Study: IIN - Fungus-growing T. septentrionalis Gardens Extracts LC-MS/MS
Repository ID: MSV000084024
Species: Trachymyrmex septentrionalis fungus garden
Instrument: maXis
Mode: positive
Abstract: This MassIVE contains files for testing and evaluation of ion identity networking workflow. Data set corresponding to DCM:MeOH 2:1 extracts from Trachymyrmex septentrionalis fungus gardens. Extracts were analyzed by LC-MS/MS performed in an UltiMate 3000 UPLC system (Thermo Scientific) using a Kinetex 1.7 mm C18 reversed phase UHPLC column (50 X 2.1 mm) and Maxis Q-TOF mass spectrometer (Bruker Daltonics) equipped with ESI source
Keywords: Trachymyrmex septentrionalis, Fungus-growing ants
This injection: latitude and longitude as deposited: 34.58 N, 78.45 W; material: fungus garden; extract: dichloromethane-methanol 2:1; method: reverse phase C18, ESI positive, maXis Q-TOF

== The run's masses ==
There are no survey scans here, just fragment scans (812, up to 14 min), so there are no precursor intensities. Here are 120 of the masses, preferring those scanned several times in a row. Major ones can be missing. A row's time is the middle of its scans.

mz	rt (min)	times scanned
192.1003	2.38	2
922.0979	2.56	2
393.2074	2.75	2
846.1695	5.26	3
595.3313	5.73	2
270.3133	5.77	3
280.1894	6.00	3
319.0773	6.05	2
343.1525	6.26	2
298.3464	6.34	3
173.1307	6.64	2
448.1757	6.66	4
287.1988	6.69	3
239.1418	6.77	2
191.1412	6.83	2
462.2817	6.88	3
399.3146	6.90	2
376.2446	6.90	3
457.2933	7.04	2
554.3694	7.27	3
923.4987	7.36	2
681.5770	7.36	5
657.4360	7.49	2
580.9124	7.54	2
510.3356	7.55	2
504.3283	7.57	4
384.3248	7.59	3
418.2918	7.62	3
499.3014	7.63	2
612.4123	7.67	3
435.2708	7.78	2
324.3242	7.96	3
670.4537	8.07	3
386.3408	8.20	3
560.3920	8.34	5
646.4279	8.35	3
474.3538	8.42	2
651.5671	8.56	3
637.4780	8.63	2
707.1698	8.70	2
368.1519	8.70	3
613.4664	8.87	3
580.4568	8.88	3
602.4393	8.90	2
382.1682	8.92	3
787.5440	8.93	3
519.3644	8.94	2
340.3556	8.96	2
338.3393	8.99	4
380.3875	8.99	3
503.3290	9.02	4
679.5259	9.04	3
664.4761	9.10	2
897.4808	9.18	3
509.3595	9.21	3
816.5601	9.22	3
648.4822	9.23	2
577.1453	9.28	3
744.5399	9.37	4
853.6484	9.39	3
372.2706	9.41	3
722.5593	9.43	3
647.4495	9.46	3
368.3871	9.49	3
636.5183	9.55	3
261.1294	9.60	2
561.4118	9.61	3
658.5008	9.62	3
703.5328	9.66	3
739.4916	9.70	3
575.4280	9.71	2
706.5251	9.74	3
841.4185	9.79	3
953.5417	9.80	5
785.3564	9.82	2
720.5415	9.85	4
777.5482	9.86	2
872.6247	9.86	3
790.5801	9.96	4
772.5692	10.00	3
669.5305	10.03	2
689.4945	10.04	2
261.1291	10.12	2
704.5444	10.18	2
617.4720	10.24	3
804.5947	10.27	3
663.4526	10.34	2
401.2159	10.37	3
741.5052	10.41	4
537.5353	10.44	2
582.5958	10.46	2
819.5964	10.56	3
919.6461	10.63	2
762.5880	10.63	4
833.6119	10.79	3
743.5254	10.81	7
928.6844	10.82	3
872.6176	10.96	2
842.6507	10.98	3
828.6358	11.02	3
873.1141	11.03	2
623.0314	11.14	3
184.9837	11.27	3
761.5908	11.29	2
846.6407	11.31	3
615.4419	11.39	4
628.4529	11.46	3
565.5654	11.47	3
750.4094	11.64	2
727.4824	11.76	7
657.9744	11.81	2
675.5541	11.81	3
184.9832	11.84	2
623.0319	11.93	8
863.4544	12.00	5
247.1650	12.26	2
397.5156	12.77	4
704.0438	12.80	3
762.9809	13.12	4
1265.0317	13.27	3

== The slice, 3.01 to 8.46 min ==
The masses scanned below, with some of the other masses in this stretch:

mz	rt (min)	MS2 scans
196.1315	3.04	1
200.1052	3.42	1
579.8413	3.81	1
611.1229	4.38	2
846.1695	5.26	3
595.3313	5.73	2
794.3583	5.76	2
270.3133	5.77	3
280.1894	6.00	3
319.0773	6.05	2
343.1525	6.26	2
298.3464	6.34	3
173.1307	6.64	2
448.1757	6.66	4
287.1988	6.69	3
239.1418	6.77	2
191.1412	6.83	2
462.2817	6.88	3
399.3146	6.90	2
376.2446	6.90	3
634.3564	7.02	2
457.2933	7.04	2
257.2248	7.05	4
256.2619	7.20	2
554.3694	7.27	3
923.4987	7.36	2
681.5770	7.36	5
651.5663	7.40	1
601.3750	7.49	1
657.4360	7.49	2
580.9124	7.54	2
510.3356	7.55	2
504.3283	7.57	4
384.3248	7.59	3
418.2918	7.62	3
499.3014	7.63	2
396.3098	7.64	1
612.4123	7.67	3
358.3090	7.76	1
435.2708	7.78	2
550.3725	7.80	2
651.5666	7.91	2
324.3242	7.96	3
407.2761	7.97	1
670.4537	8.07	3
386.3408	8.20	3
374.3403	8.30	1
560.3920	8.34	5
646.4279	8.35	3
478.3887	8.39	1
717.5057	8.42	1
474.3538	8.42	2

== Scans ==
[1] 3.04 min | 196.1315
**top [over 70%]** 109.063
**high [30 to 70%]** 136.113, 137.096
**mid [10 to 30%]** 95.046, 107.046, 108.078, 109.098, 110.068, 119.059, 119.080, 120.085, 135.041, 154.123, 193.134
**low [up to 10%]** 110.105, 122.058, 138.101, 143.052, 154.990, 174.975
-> Composition C11H18NO2+; not identified further. A better scan would help confirm this. Much of the strong signal is not assigned to this ion.

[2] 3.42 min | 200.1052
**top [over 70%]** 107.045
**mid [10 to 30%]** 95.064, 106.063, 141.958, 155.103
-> Ion formula probably C13H14NO+. A better scan would help confirm this. Much of the strong signal is not assigned to this ion.

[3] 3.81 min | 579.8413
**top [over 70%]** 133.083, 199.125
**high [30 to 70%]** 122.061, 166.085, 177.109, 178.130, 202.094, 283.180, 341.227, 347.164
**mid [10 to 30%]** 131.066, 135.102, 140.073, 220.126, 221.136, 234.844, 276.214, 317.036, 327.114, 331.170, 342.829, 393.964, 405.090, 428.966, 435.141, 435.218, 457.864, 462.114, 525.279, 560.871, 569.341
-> By mass alone: 135.102 C6H15O3+, 122.061 C7H8NO+. No confident formula. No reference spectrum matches.

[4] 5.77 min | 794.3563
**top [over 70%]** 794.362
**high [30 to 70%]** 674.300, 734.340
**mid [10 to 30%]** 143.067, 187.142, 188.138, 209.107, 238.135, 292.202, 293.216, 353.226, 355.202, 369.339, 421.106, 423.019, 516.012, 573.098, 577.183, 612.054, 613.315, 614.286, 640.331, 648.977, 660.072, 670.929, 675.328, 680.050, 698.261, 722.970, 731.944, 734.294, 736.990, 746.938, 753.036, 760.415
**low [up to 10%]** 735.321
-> Neutral losses: C2H4O2 to 734.340. No confident formula. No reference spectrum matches.

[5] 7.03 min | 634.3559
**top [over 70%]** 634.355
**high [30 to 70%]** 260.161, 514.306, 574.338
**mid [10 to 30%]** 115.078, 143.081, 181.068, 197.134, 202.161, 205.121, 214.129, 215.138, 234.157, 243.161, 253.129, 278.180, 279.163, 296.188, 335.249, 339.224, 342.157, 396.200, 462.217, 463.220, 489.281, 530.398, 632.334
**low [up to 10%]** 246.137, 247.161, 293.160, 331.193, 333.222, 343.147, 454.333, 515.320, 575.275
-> Ion formula probably C30H48N7O8+. This spectrum alone may not be enough to confirm it. Confidence 0.64.
Peaks: 634.355 = C30H48N7O8+ precursor; 574.338 = C28H44N7O6+; 514.306 = C27H40N5O5+; 339.224 = C13H31N4O6+; 335.249 = C23H31N2+; 278.180 = C10H24N5O4+; 243.161 = C14H19N4+; 234.157 = C8H20N5O3+; 215.138 = C10H19N2O3+; 214.129 = C8H16N5O2+; 197.134 = C15H17+; 143.081 = C6H11N2O2+

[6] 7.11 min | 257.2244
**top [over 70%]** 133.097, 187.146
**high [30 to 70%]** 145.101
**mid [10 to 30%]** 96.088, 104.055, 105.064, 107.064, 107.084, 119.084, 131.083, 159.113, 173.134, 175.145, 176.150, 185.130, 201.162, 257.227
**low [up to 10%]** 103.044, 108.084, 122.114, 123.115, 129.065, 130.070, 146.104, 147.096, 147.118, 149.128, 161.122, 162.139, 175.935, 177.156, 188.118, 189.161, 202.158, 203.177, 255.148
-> Ion formula probably C19H29+. Possibly formed in the source. Much of the strong signal is not assigned to this ion.

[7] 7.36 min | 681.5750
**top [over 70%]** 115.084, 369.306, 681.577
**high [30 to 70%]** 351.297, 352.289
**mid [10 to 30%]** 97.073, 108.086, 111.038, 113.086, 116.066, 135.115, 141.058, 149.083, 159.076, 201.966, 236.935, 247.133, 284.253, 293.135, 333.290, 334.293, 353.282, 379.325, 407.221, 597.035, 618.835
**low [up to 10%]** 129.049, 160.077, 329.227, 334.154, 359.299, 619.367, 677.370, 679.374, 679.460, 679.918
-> Ion formula probably C40H77N2O6+.

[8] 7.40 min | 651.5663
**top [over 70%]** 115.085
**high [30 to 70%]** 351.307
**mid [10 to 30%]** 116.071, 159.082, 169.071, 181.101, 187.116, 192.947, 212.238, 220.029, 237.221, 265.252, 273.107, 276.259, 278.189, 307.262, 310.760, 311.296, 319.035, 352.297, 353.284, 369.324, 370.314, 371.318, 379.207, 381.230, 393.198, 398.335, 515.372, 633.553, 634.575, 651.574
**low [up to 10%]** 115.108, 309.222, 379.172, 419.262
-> Neutral losses: H2O to 633.553. By mass alone: 116.071 C5H10NO2+, 115.085 C5H11N2O+. No confident formula. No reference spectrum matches.

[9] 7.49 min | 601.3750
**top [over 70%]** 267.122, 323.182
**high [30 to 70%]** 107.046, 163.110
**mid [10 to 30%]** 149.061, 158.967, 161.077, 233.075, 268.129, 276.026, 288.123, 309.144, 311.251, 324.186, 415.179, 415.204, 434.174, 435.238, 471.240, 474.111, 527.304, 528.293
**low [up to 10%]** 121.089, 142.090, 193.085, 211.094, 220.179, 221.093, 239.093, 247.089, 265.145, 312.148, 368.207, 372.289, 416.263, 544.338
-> Likely formula C35H52O8 ([M+H]+, ion C35H53O8+). Confidence 0.73.
Peaks: 527.304 = C31H43O7+; 471.240 = C27H35O7+; 435.238 = C24H35O7+; 323.182 = C25H23+; 267.122 = C14H19O5+; 265.145 = C15H21O4+; 239.093 = C12H15O5+; 193.085 = C11H13O3+; 149.061 = C9H9O2+
Possible structures for C35H52O8 [M+H]+ (probability): CC(C)(C)c1cc(CCC(=O)OCC(CO)(CO)COC(=O)CCc2cc(C(C)(C)C)c(O)c(C(C)(C)C)c2)ccc1O (in silico) (0.12); none of these (0.88)

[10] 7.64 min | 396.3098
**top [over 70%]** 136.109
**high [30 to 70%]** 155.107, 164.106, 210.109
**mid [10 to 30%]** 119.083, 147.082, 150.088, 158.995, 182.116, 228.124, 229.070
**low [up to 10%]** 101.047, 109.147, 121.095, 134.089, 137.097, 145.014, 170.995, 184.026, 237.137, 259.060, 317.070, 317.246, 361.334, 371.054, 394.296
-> Ion formula probably C23H42NO4+. This ion alone may not settle the call. Much of the strong signal is not assigned to this ion.

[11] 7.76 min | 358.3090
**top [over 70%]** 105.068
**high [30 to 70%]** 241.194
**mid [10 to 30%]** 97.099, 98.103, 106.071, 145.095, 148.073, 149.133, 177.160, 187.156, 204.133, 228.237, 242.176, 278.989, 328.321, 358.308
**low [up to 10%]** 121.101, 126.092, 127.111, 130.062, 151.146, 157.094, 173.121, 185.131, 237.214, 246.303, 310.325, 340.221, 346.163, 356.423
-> By mass alone: 149.133 C11H17+, 126.092 C7H12NO+, 121.101 C9H13+. No confident formula. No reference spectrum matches.

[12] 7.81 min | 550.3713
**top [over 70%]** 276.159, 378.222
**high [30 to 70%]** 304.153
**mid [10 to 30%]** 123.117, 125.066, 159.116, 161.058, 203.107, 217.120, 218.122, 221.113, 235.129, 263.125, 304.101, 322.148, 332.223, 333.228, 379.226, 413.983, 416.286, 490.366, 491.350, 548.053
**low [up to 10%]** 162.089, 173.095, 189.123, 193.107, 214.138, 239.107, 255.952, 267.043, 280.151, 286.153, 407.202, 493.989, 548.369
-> By mass alone: 159.116 C12H15+, 123.117 C9H15+. No confident formula. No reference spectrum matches.

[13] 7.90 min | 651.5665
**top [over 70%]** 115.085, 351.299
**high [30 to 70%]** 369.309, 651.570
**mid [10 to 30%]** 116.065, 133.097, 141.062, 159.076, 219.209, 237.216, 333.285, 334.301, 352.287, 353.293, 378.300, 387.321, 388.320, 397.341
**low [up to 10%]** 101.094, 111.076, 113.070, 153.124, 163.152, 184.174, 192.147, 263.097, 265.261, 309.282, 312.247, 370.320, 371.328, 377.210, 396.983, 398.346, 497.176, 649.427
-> Ion formula probably C39H75N2O5+. A better scan would help confirm this. Confidence 0.79.
Peaks: 651.570 = C39H75N2O5+ precursor; 397.341 = C23H45N2O3+; 387.321 = C21H43N2O4+; 378.300 = C23H40NO3+; 371.328 = C21H43N2O3+; 369.309 = C21H41N2O3+; 353.293 = C24H37N2+; 351.299 = C21H39N2O2+; 265.261 = C17H33N2+; 219.209 = C16H27+; 159.076 = C6H11N2O3+; 133.097 = C5H13N2O2+; 115.085 = C5H11N2O+; 113.070 = C5H9N2O+
Possible structures for C39H74N2O5 [M+H]+ (probability): CCCCCCCCC=CCCCCCCCC(=O)OC(CCCCCCCC)CCCCCCC(=O)NC(CCCN)C(=O)O (0.15); none of these (0.85)

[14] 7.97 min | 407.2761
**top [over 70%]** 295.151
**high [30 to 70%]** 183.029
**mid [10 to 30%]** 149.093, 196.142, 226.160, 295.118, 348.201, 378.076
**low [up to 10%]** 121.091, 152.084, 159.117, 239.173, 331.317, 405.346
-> Neutral losses: C3H9N to 348.201. By mass alone: 159.117 C12H15+. No confident formula. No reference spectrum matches.

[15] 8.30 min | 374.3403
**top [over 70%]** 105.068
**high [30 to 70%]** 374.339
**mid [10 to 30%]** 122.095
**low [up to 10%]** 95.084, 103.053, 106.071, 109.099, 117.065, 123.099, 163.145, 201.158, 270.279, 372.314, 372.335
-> Ion formula probably C23H45NNaO+. This ion alone may not settle the call. Confidence 0.56.
Peaks: 270.279 = C17H36NO+; 122.095 = C6H13NNa+

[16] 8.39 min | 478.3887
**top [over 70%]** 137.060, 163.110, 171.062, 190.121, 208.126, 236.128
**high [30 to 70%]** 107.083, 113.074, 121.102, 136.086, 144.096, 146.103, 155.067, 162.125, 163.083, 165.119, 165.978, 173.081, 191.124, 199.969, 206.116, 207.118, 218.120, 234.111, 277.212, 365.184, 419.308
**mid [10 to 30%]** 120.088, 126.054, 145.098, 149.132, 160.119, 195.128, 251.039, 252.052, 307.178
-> Ion formula probably C29H52NO4+.

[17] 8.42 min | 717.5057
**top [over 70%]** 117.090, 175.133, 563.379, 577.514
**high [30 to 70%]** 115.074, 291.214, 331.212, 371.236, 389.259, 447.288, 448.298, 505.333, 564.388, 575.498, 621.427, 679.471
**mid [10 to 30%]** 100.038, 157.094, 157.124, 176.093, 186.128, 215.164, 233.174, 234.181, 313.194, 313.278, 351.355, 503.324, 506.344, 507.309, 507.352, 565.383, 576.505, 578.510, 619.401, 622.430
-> Ion formula probably C39H74O9P+. A better scan would help confirm this. Confidence 0.72.
Peaks: 621.427 = C36H62O6P+; 619.401 = C32H60O9P+; 507.309 = C25H48O8P+; 447.288 = C23H44O6P+; 331.212 = C17H31O6+; 291.214 = C15H31O5+; 233.174 = C12H25O4+; 215.164 = C12H23O3+; 175.133 = C9H19O3+; 117.090 = C6H13O2+; 115.074 = C6H11O2+
Possible structures for C39H73O9P [M+H]+ (probability): CCCCCCC=CCCCCCCCCCC(=O)OC(COC(=O)CCCCCCCC=CCCCCCC)COP(=O)(O)OCCO (0.23); Phosphatidyl ethanol, CCCCCCC=CCCCCCCCC(=O)OC(COC(=O)CCCCCCCC=CCCCCCCCC)COP(=O)(O)OCCO (0.19); none of these (0.58)

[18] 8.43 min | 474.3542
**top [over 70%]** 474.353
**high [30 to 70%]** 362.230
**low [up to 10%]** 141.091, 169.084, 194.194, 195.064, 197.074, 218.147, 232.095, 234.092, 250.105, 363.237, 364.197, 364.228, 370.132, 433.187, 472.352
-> Ion formula probably C27H49NNaO4+. This ion alone may not settle the call. Confidence 0.76.
Peaks: 362.230 = C19H33NNaO4+

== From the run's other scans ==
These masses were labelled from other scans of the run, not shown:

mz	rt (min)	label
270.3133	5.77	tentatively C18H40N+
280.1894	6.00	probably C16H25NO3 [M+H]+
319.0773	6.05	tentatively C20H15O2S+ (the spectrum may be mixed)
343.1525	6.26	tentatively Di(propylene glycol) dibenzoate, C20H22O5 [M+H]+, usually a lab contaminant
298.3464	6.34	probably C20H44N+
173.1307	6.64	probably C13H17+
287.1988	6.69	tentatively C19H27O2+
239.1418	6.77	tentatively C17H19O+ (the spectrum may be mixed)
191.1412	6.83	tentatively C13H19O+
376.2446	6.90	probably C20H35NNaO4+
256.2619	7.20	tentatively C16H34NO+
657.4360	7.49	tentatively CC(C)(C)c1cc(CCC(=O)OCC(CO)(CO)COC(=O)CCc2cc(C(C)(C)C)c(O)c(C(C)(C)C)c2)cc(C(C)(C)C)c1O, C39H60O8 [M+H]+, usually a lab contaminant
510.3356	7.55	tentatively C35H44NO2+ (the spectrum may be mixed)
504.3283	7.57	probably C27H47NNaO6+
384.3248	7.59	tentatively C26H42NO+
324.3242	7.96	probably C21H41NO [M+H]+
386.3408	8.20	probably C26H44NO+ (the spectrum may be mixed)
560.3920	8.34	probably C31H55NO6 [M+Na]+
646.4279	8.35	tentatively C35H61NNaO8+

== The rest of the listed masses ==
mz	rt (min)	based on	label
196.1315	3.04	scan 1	probably C11H18NO2+ (the spectrum may be mixed)
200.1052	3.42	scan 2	tentatively C13H14NO+ (the spectrum may be mixed)
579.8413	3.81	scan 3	not assigned
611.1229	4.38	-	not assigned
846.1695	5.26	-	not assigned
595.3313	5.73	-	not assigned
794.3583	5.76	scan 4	not assigned
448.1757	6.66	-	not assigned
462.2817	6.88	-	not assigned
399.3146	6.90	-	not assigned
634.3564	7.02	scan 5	tentatively C30H48N7O8+
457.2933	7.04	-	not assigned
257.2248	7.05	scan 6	tentatively C19H29+ (the spectrum may be mixed)
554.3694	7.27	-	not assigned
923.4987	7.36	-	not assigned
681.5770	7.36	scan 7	tentatively C40H77N2O6+
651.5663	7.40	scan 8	not assigned
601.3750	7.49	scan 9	probably C35H52O8 [M+H]+
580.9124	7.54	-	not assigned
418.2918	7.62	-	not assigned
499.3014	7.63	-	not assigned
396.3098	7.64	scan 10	tentatively C23H42NO4+ (the spectrum may be mixed)
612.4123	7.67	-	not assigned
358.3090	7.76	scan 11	not assigned
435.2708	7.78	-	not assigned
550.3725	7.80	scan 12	not assigned
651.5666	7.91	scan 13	tentatively C39H75N2O5+
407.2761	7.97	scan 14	not assigned
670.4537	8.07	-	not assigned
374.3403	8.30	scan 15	tentatively C23H45NNaO+
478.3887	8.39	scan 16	tentatively C29H52NO4+
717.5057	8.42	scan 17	tentatively C39H74O9P+
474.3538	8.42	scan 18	tentatively C27H49NNaO4+